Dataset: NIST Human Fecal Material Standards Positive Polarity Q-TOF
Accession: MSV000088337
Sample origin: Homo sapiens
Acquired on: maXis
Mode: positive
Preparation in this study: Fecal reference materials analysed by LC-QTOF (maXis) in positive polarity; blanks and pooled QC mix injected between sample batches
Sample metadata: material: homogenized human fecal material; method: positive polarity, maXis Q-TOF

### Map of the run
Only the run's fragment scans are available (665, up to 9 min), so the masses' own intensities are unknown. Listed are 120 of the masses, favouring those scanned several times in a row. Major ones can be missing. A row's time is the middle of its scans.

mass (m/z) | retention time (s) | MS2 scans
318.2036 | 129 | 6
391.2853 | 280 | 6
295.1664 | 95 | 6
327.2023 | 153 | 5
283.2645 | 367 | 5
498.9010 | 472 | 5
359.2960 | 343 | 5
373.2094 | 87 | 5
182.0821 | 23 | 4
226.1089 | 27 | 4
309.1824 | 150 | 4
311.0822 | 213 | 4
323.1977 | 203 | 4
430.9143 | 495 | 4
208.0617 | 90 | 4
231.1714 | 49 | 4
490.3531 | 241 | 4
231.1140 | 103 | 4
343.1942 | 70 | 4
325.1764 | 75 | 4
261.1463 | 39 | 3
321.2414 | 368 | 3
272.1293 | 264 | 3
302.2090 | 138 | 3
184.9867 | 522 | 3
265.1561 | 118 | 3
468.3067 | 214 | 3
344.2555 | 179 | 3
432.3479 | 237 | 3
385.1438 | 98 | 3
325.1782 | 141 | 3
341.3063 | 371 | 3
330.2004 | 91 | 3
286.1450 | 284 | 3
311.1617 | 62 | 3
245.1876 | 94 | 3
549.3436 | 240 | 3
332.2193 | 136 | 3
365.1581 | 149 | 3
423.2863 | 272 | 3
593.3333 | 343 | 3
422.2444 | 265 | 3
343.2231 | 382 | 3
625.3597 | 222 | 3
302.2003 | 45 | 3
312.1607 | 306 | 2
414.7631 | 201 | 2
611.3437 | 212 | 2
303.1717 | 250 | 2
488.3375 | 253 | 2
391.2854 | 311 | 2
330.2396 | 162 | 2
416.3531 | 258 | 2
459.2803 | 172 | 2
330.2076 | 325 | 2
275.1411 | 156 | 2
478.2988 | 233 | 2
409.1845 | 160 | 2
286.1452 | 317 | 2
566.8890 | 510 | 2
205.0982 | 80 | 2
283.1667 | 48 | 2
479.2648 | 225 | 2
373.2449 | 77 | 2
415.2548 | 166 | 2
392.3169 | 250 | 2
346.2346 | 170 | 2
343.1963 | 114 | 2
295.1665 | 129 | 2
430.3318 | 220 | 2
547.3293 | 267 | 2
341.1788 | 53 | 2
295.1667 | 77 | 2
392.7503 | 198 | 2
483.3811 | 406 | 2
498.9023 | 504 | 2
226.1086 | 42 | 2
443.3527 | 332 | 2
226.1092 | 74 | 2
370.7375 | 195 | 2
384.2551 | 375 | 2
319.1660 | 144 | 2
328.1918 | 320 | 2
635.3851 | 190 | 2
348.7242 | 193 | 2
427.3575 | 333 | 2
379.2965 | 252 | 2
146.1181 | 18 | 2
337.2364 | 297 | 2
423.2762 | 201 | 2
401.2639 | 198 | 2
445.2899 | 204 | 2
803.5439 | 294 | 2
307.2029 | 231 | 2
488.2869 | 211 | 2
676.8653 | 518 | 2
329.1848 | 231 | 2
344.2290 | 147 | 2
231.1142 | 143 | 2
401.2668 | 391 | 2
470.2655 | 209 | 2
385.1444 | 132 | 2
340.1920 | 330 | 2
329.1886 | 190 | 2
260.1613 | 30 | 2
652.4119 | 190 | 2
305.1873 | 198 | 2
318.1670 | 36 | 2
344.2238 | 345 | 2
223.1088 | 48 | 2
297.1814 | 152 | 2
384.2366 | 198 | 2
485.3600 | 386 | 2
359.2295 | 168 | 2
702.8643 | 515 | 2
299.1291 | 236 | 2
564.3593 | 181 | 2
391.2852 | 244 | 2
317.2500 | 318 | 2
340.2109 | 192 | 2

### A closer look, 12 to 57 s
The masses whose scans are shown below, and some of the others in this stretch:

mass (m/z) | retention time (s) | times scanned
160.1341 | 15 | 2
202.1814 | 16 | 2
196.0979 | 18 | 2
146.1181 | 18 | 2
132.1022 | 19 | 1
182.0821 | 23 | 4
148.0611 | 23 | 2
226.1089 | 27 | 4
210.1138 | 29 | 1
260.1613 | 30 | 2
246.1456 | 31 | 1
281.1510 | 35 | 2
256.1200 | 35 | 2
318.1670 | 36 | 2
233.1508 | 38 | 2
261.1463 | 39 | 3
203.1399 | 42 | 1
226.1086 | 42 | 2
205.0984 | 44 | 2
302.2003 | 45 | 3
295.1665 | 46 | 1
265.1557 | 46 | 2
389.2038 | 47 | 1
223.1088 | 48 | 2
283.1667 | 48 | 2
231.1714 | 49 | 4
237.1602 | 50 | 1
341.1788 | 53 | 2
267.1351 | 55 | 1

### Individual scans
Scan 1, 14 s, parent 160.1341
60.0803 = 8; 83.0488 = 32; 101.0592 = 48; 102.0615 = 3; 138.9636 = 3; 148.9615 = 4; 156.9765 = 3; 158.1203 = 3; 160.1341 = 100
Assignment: Ion formula C8H18NO2+; adduct and structure open. Estimated probability 1.00.
Peaks:
- m/z 160.1341 precursor
- m/z 101.0592 C5H9O2+ loss of C3H9N
- m/z 83.0488 C5H7O+
- m/z 60.0803 C3H10N+

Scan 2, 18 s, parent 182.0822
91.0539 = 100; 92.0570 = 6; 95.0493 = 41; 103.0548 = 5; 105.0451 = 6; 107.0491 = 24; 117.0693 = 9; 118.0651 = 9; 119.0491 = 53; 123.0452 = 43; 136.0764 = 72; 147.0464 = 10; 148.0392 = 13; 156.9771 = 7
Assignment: Tentative: Tyrosine (C9H11NO3, [M+H]+), NC(Cc1ccc(O)cc1)C(=O)O, or a close isomer. Could also be 3-Hydroxyphenylalanine (NC(Cc1cccc(O)c1)C(=O)O).
Peaks:
- m/z 136.0764 C8H10NO+ loss of CH2O2
- m/z 123.0452 C7H7O2+ loss of C2H5NO
- m/z 119.0491 C8H7O+ loss of CH5NO2
- m/z 118.0651 C8H8N+ loss of CH2O2 + H2O
- m/z 107.0491 C7H7O+ loss of C2H5NO2
- m/z 103.0548 C8H7+ loss of CH5NO3
- m/z 95.0493 C6H7O+ loss of C3H5NO2
- m/z 91.0539 C7H7+ loss of C2H5NO3

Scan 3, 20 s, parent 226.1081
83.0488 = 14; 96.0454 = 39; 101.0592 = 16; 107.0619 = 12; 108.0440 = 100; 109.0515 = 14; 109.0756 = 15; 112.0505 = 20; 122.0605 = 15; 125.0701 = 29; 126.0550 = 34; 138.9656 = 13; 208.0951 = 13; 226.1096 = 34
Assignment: Ion C11H16NO4+, likely [M+H]+ of C11H15NO4; structure open. Estimated probability 0.76.
Peaks:
- m/z 226.1096 precursor
- m/z 126.0550 C6H8NO2+
- m/z 122.0605 C7H8NO+
- m/z 108.0440 C6H6NO+
- m/z 101.0592 C5H9O2+
- m/z 96.0454 C5H6NO+
- m/z 83.0488 C5H7O+

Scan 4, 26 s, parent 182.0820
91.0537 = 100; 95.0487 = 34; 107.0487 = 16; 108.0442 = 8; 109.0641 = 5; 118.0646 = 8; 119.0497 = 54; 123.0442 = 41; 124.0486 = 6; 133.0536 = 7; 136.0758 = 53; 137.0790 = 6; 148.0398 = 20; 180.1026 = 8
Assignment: Tentative: Tyrosine (C9H11NO3, [M+H]+), NC(Cc1ccc(O)cc1)C(=O)O, or a close isomer. The spectrum does not separate it from 3-Hydroxyphenylalanine (NC(Cc1cccc(O)c1)C(=O)O).
Peaks:
- m/z 136.0758 C8H10NO+ loss of CH2O2
- m/z 123.0442 C7H7O2+ loss of C2H5NO
- m/z 119.0497 C8H7O+ loss of CH5NO2
- m/z 118.0646 C8H8N+ loss of CH2O2 + H2O
- m/z 109.0641 C7H9O+ loss of C2H3NO2
- m/z 107.0487 C7H7O+ loss of C2H5NO2
- m/z 95.0487 C6H7O+ loss of C3H5NO2
- m/z 91.0537 C7H7+ loss of C2H5NO3

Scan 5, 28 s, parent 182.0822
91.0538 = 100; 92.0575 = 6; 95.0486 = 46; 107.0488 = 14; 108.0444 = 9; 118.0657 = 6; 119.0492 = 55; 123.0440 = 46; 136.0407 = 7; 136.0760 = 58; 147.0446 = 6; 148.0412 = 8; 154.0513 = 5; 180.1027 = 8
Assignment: Level 3: C9H11NO3 | [M+H]+ | Tyrosine or isomer | NC(Cc1ccc(O)cc1)C(=O)O.
Peaks:
- m/z 147.0446 C9H7O2+ loss of H2O + NH3
- m/z 136.0760 C8H10NO+ loss of CH2O2
- m/z 123.0440 C7H7O2+ loss of C2H5NO
- m/z 119.0492 C8H7O+ loss of CH5NO2
- m/z 118.0657 C8H8N+ loss of CH2O2 + H2O
- m/z 107.0488 C7H7O+ loss of C2H5NO2
- m/z 95.0486 C6H7O+ loss of C3H5NO2
- m/z 91.0538 C7H7+ loss of C2H5NO3

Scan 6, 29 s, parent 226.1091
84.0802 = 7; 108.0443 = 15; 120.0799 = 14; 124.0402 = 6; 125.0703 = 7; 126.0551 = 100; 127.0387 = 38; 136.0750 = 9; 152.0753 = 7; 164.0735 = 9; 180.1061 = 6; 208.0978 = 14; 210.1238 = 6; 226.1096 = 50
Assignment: Ion C11H16NO4+, likely [M+H]+ of C11H15NO4; structure open. Estimated probability 0.79.
Peaks:
- m/z 226.1096 precursor
- m/z 208.0978 C11H14NO3+ loss of H2O
- m/z 136.0750 C8H10NO+ loss of C3H6O3
- m/z 127.0387 C6H7O3+ loss of C5H9NO
- m/z 126.0551 C6H8NO2+
- m/z 124.0402 C6H6NO2+
- m/z 120.0799 C8H10N+
- m/z 108.0443 C6H6NO+
- m/z 84.0802 C5H10N+

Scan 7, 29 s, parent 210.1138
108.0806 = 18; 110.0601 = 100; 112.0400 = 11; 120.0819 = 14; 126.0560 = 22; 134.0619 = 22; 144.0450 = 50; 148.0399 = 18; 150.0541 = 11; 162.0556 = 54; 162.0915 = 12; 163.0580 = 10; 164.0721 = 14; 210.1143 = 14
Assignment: Ion C11H16NO3+, likely [M+H]+ of C11H15NO3; structure open. This scan alone may not settle the call. Estimated probability 0.77.
Peaks:
- m/z 210.1143 precursor
- m/z 164.0721 C9H10NO2+ loss of C2H6O
- m/z 162.0915 C10H12NO+ loss of CH4O2
- m/z 162.0556 C9H8NO2+
- m/z 148.0399 C8H6NO2+
- m/z 144.0450 C9H6NO+
- m/z 134.0619 C8H8NO+ loss of C3H8O2
- m/z 126.0560 C6H8NO2+ loss of C5H8O
- m/z 120.0819 C8H10N+ loss of C3H6O3
- m/z 112.0400 C5H6NO2+ loss of C6H10O
- m/z 110.0601 C6H8NO+
- m/z 108.0806 C7H10N+
Chance of each structure for C11H15NO3 [M+H]+:
- p-Lactophenetide, CCOc1ccc(NC(=O)C(C)O)cc1 (0.19)
- N-[4-(3-hydroxypropoxy)phenyl]acetamide, CC(=O)Nc1ccc(OCCCO)cc1 (0.03)
- something else (0.78)

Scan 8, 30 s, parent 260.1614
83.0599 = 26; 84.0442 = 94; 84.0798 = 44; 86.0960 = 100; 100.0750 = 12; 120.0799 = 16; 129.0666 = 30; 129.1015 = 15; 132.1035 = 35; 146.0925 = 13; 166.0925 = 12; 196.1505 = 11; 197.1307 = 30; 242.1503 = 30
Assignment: Ion C11H22N3O4+, likely [M+H]+ of C11H21N3O4; structure open. Estimated probability 0.90.
Peaks:
- m/z 242.1503 C11H20N3O3+ loss of H2O
- m/z 197.1307 C10H17N2O2+ loss of CH5NO2
- m/z 146.0925 C5H12N3O2+
- m/z 132.1035 C6H14NO2+
- m/z 129.1015 C6H13N2O+
- m/z 129.0666 C5H9N2O2+
- m/z 100.0750 C5H10NO+
- m/z 86.0960 C5H12N+
- m/z 84.0798 C5H10N+
- m/z 84.0442 C4H6NO+
- m/z 83.0599 C4H7N2+
Chance of each structure for C11H21N3O4 [M+H]+:
- Gln-Leu, CC(C)CC(NC(=O)C(N)CCC(N)=O)C(=O)O (0.54)
- Gln-Ile, CCC(C)C(NC(=O)C(N)CCC(N)=O)C(=O)O (0.05)
- something else (0.41)

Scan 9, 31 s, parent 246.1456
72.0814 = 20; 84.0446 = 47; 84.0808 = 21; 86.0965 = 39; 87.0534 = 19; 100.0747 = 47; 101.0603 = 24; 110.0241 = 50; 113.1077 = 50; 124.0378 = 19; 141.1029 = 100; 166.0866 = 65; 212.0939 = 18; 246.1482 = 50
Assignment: Low-mass fragments fit 113.1077 C6H13N2+, 110.0241 C5H4NO2+, 86.0965 C5H12N+, 84.0808 C5H10N+, 84.0446 C4H6NO+, 72.0814 C4H10N+. Often a marker: 86.0965 (leucine or isoleucine immonium), 84.0808 (lysine or pipecolate immonium), 84.0446 (glutamate or glutamine fragment); isomers are possible. Formula candidates: C10H20N3O4+ 0.27.

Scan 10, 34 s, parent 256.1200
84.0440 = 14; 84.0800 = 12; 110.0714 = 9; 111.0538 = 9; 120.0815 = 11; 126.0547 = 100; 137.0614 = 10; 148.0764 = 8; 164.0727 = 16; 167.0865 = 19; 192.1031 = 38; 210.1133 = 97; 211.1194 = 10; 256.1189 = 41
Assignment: Best ion formula, uncertain: C12H18NO5+. Estimated probability 0.69.
Peaks:
- m/z 256.1189 precursor
- m/z 210.1133 C11H16NO3+ loss of CH2O2
- m/z 192.1031 C11H14NO2+ loss of CH2O2 + H2O
- m/z 148.0764 C9H10NO+
- m/z 137.0614 C8H9O2+
- m/z 126.0547 C6H8NO2+
- m/z 120.0815 C8H10N+
- m/z 84.0800 C5H10N+
- m/z 84.0440 C4H6NO+

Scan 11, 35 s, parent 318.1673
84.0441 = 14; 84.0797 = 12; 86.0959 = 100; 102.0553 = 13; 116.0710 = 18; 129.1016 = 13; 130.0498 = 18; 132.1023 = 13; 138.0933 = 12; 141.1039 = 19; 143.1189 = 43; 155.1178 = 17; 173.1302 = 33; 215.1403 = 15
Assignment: Ion C13H24N3O6+, likely [M+H]+ of C13H23N3O6; structure open. Estimated probability 0.94.
Peaks:
- m/z 215.1403 C10H19N2O3+
- m/z 173.1302 C8H17N2O2+
- m/z 155.1178 C8H15N2O+
- m/z 143.1189 C7H15N2O+
- m/z 141.1039 C7H13N2O+
- m/z 132.1023 C6H14NO2+
- m/z 130.0498 C5H8NO3+
- m/z 129.1016 C6H13N2O+
- m/z 116.0710 C5H10NO2+
- m/z 102.0553 C4H8NO2+
- m/z 86.0959 C5H12N+
- m/z 84.0441 C4H6NO+

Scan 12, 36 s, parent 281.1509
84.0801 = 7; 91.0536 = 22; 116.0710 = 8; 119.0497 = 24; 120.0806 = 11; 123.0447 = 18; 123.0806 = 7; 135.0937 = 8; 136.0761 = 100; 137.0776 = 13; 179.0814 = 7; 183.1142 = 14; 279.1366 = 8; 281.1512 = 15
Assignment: [M+H]+ of C14H20N2O4; a weak lead is Tyrosyl-Valine, CC(C)C(NC(=O)C(N)Cc1ccc(O)cc1)C(=O)O or something close to it. Estimated probability 0.51. Class: Carboxylic acids and derivatives.
Peaks:
- m/z 281.1512 precursor
- m/z 183.1142 C9H15N2O2+ loss of C5H6O2
- m/z 179.0814 C9H11N2O2+
- m/z 136.0761 C8H10NO+
- m/z 123.0806 C8H11O+
- m/z 123.0447 C7H7O2+
- m/z 120.0806 C8H10N+
- m/z 119.0497 C8H7O+
- m/z 116.0710 C5H10NO2+
- m/z 91.0536 C7H7+
- m/z 84.0801 C5H10N+

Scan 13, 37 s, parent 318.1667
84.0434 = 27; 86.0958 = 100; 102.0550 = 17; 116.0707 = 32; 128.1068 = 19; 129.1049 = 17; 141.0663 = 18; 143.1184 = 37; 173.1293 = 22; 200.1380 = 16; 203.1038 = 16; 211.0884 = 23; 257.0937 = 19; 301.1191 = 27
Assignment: Ion C13H24N3O6+, likely [M+H]+ of C13H23N3O6; structure open. This scan alone may not settle the call. Estimated probability 0.71.
Peaks:
- m/z 203.1038 C8H15N2O4+
- m/z 173.1293 C8H17N2O2+
- m/z 143.1184 C7H15N2O+
- m/z 141.0663 C6H9N2O2+
- m/z 128.1068 C7H14NO+
- m/z 116.0707 C5H10NO2+
- m/z 102.0550 C4H8NO2+
- m/z 86.0958 C5H12N+
- m/z 84.0434 C4H6NO+

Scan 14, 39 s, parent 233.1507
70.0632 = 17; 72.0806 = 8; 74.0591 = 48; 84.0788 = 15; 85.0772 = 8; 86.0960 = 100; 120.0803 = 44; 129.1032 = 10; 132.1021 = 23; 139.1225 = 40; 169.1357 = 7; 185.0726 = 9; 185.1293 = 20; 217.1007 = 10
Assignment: Ion C10H21N2O4+, likely [M+H]+ of C10H20N2O4; structure open. Estimated probability 0.95.
Peaks:
- m/z 185.1293 C9H17N2O2+ loss of CH4O2
- m/z 169.1357 C9H17N2O+ loss of CH2O2 + H2O
- m/z 139.1225 C8H15N2+ loss of C2H6O4
- m/z 132.1021 C6H14NO2+
- m/z 129.1032 C6H13N2O+
- m/z 120.0803 C8H10N+
- m/z 86.0960 C5H12N+
- m/z 85.0772 C4H9N2+
- m/z 74.0591 C3H8NO+
- m/z 72.0806 C4H10N+

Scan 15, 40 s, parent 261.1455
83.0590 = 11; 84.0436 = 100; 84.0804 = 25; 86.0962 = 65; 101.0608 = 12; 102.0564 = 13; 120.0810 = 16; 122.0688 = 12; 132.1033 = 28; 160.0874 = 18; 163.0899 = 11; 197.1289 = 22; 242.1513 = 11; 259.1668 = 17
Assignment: Ion C11H21N2O5+, likely [M+H]+ of C11H20N2O5; structure open. Estimated probability 0.76.
Peaks:
- m/z 197.1289 C10H17N2O2+ loss of CH2O2 + H2O
- m/z 132.1033 C6H14NO2+
- m/z 120.0810 C8H10N+
- m/z 102.0564 C4H8NO2+
- m/z 101.0608 C5H9O2+
- m/z 86.0962 C5H12N+
- m/z 84.0804 C5H10N+
- m/z 84.0436 C4H6NO+
Chance of each structure for C11H20N2O5 [M+H]+:
- Glu-Leu, CC(C)CC(NC(=O)C(N)CCC(=O)O)C(=O)O (0.16)
- gamma-Glu-Ile, CCC(C)C(NC(=O)CCC(N)C(=O)O)C(=O)O (0.08)
- glutamylisoleucine, CCC(C)C(NC(=O)C(N)CCC(=O)O)C(=O)O (0.04)
- something else (0.72)

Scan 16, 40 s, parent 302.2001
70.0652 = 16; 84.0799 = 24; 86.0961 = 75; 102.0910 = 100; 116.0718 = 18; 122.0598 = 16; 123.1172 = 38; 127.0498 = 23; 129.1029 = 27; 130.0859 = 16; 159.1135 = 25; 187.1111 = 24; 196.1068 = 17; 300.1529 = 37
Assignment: Best ion formula, uncertain: C15H28NO5+. This scan alone may not settle the call. Estimated probability 0.68.
Peaks:
- m/z 187.1111 C13H15O+
- m/z 130.0859 C6H12NO2+
- m/z 123.1172 C9H15+
- m/z 122.0598 C7H8NO+
- m/z 116.0718 C5H10NO2+
- m/z 102.0910 C5H12NO+
- m/z 86.0961 C5H12N+
- m/z 84.0799 C5H10N+
- m/z 70.0652 C4H8N+
Chance of each structure for C15H27NO5 [M+H]+:
- CCON1C(C)(C)CC(OC(=O)CCC(=O)O)CC1(C)C (0.09)
- CC1(C)CC(OC(=O)CCC(=O)O)CC(C)(C)N1CCO (0.04)
- something else (0.87)

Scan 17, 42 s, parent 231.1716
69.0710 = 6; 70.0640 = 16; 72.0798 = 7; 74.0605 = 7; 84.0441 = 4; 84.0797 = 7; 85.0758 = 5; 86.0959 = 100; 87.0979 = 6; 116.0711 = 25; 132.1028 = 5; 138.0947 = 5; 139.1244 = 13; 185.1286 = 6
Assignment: [M+H]+ of C11H22N2O3; a weak lead is H-Ile-Val-OH, CCC(C)C(N)C(=O)NC(C(=O)O)C(C)C or something close to it. Estimated probability 0.57.
Peaks:
- m/z 185.1286 C9H17N2O2+ loss of C2H6O
- m/z 139.1244 C8H15N2+ loss of C3H8O3
- m/z 132.1028 C6H14NO2+ loss of C5H9NO
- m/z 116.0711 C5H10NO2+
- m/z 86.0959 C5H12N+
- m/z 85.0758 C4H9N2+
- m/z 84.0441 C4H6NO+
- m/z 74.0605 C3H8NO+
- m/z 72.0798 C4H10N+
- m/z 69.0710 C5H9+
Chance of each structure for C11H22N2O3 [M+H]+:
- H-Ile-Val-OH, CCC(C)C(N)C(=O)NC(C(=O)O)C(C)C (0.11)
- Leucylvaline, CC(C)CC(N)C(=O)NC(C(=O)O)C(C)C (0.09)
- something else (0.80)

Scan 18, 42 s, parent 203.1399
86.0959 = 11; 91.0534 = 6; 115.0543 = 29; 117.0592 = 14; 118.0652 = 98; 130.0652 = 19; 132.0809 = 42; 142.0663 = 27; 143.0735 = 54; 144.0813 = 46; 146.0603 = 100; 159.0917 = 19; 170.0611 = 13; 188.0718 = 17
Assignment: Ion formula C9H19N2O3+; adduct and structure open. Much of the strong signal is not assigned to this ion.

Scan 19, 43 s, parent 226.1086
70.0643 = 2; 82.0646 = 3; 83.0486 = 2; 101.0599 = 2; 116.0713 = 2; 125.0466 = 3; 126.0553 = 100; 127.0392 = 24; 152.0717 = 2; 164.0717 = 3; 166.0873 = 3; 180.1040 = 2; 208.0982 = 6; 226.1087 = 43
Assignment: Ion C11H16NO4+, likely [M+H]+ of C11H15NO4; structure open. Estimated probability 0.96.
Peaks:
- m/z 226.1087 precursor
- m/z 208.0982 C11H14NO3+ loss of H2O
- m/z 127.0392 C6H7O3+ loss of C5H9NO
- m/z 126.0553 C6H8NO2+
Chance of each structure for C11H15NO4 [M+H]+:
- 5-(3-hydroxy-2-methyl-4-oxo-1-pyridinyl)pentanoic acid, Cc1c(O)c(=O)ccn1CCCCC(=O)O (0.22)
- something else (0.78)

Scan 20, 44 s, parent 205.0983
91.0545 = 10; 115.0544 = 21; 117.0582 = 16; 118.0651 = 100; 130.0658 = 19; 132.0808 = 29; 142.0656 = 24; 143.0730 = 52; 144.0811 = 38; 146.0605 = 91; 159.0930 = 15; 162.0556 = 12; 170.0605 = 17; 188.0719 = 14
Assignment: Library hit: Tryptophan; C11H12N2O2; [M+H]+; NC(Cc1c[nH]c2ccccc12)C(=O)O.
Peaks:
- m/z 188.0719 C11H10NO2+ loss of NH3
- m/z 170.0605 C11H8NO+ loss of H2O + NH3
- m/z 159.0930 C10H11N2+ tryptophan immonium
- m/z 146.0605 C9H8NO+ loss of C2H5NO
- m/z 144.0811 C10H10N+ loss of CH3NO2
- m/z 142.0656 C10H8N+ loss of CH5NO2
- m/z 132.0808 C9H10N+ (*Cc1c[nH]c2ccccc12)
- m/z 130.0658 C9H8N+ indolylmethyl (quinolinium)
- m/z 118.0651 C8H8N+ (*c1c[nH]c2ccccc12)
- m/z 115.0544 C9H7+ loss of C2H6N2O2
- m/z 91.0545 C7H7+

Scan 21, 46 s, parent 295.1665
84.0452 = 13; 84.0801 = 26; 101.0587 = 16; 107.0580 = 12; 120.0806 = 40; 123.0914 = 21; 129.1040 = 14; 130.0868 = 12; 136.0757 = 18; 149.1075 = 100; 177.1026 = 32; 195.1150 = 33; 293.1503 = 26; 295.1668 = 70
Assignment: Ion C15H23N2O4+, likely [M+H]+ of C15H22N2O4; structure open. This scan alone may not settle the call. Estimated probability 0.78.
Peaks:
- m/z 295.1668 precursor
- m/z 195.1150 C10H15N2O2+
- m/z 177.1026 C10H13N2O+
- m/z 149.1075 C9H13N2+
- m/z 136.0757 C8H10NO+
- m/z 130.0868 C6H12NO2+
- m/z 129.1040 C6H13N2O+
- m/z 123.0914 C7H11N2+
- m/z 120.0806 C8H10N+
- m/z 84.0801 C5H10N+
- m/z 84.0452 C4H6NO+

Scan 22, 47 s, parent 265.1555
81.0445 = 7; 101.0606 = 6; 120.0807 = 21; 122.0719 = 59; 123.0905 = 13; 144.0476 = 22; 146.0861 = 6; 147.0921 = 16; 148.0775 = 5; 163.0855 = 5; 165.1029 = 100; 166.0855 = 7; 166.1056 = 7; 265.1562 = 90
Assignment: Formula candidates: C14H21N2O3+ 0.50.

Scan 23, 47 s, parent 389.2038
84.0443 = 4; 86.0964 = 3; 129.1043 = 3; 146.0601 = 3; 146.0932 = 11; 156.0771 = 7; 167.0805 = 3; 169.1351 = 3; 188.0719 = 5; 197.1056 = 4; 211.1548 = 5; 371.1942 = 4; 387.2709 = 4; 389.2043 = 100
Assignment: Best ion formula, uncertain: C16H29N4O7+. Another ion of the same compound would help confirm this. Estimated probability 0.59.
Peaks:
- m/z 389.2043 precursor
- m/z 371.1942 C16H27N4O6+ loss of H2O
- m/z 211.1548 C10H19N4O+
- m/z 188.0719 C11H10NO2+
- m/z 169.1351 C9H17N2O+
- m/z 156.0771 C6H10N3O2+
- m/z 146.0932 C5H12N3O2+
- m/z 146.0601 C9H8NO+
- m/z 86.0964 C5H12N+
- m/z 84.0443 C4H6NO+

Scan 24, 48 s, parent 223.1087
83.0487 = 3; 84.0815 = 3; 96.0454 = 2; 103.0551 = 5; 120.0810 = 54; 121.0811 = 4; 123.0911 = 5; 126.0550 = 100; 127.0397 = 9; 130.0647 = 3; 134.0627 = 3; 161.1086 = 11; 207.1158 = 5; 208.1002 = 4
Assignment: Ion C11H15N2O3+, likely [M+H]+ of C11H14N2O3; structure open. Estimated probability 0.90.
Peaks:
- m/z 161.1086 C10H13N2+ loss of CH2O3
- m/z 127.0397 C6H7O3+ loss of C5H8N2
- m/z 126.0550 C6H8NO2+ loss of C5H7NO
- m/z 123.0911 C7H11N2+
- m/z 120.0810 C8H10N+
- m/z 103.0551 C8H7+
Chance of each structure for C11H14N2O3 [M+H]+:
- Glycyl-phenylalanine, NCC(=O)NC(Cc1ccccc1)C(=O)O (0.43)
- something else (0.57)

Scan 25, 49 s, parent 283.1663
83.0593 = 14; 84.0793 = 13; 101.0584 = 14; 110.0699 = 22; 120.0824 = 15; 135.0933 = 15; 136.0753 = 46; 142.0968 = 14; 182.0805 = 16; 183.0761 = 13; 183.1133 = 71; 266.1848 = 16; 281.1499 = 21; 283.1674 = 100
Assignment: Best ion formula, uncertain: C14H23N2O4+. This scan alone may not settle the call. Estimated probability 0.61.
Peaks:
- m/z 283.1674 precursor
- m/z 183.1133 C9H15N2O2+
- m/z 183.0761 C8H11N2O3+
- m/z 182.0805 C9H12NO3+
- m/z 136.0753 C8H10NO+
- m/z 135.0933 C8H11N2+
- m/z 120.0824 C8H10N+

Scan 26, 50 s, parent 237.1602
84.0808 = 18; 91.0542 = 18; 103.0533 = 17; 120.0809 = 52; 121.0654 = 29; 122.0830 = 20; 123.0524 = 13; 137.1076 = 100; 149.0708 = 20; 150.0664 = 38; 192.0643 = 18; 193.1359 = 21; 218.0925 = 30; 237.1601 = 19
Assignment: Best ion formula, uncertain: C13H21N2O2+. The call may need more than this one scan. Estimated probability 0.58.
Peaks:
- m/z 237.1601 precursor
- m/z 193.1359 C11H17N2O+ loss of C2H4O
- m/z 149.0708 C8H9N2O+ loss of C5H12O
- m/z 137.1076 C8H13N2+
- m/z 121.0654 C8H9O+
- m/z 120.0809 C8H10N+
- m/z 103.0533 C8H7+
- m/z 91.0542 C7H7+
- m/z 84.0808 C5H10N+

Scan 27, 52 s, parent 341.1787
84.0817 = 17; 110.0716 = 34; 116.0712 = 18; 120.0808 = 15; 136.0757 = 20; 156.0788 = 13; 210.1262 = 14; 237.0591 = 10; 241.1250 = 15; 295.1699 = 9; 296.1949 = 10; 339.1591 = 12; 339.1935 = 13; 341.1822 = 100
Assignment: Low-mass fragments fit 116.0712 C5H10NO2+, 84.0817 C5H10N+. Often a marker: 84.0817 (lysine or pipecolate immonium); isomers are possible.

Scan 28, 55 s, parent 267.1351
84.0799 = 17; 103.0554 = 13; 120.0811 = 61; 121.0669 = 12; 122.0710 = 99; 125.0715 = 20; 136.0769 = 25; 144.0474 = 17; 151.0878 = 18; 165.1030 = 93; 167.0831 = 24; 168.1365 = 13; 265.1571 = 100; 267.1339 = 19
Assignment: Best ion formula, uncertain: C13H19N2O4+. Estimated probability 0.65.
Peaks:
- m/z 267.1339 precursor
- m/z 167.0831 C8H11N2O2+
- m/z 165.1030 C9H13N2O+
- m/z 151.0878 C8H11N2O+
- m/z 136.0769 C8H10NO+
- m/z 125.0715 C6H9N2O+
- m/z 120.0811 C8H10N+
- m/z 103.0554 C8H7+
- m/z 84.0799 C5H10N+
Chance of each structure for C13H18N2O4 [M+H]+:
- H-Thr-Phe-OH, CC(O)C(N)C(=O)NC(Cc1ccccc1)C(=O)O (0.18)
- something else (0.82)

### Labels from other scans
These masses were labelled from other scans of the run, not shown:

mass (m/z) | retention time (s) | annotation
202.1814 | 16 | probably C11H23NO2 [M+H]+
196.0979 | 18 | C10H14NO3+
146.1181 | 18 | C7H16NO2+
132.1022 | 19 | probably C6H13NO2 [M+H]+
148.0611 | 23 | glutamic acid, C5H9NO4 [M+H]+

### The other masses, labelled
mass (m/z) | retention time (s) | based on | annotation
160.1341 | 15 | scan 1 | C8H18NO2+
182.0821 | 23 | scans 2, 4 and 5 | tentatively Tyrosine or an isomer, C9H11NO3 [M+H]+
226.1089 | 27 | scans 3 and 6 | probably C11H15NO4 [M+H]+
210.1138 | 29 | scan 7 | probably C11H15NO3 [M+H]+
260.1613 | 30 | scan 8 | probably C11H21N3O4 [M+H]+
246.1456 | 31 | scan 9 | unknown
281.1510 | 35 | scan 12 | tentatively Tyrosyl-Valine or an isomer, C14H20N2O4 [M+H]+
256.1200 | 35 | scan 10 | tentatively C12H18NO5+
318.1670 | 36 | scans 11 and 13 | probably C13H23N3O6 [M+H]+
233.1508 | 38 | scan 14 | probably C10H20N2O4 [M+H]+
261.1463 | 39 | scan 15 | probably C11H20N2O5 [M+H]+
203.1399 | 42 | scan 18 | probably C9H19N2O3+ (the spectrum may be mixed)
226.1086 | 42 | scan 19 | probably C11H15NO4 [M+H]+
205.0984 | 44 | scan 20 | putatively Tryptophan, C11H12N2O2 [M+H]+
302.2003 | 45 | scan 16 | tentatively C15H28NO5+
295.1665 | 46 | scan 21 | probably C15H22N2O4 [M+H]+
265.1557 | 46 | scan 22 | unknown
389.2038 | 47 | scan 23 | tentatively C16H29N4O7+
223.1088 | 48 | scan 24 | probably C11H14N2O3 [M+H]+
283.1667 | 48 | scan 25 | tentatively C14H23N2O4+
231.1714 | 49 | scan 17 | tentatively H-Ile-Val-OH or an isomer, C11H22N2O3 [M+H]+
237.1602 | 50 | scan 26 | tentatively C13H21N2O2+
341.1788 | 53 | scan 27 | unknown
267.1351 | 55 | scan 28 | tentatively C13H19N2O4+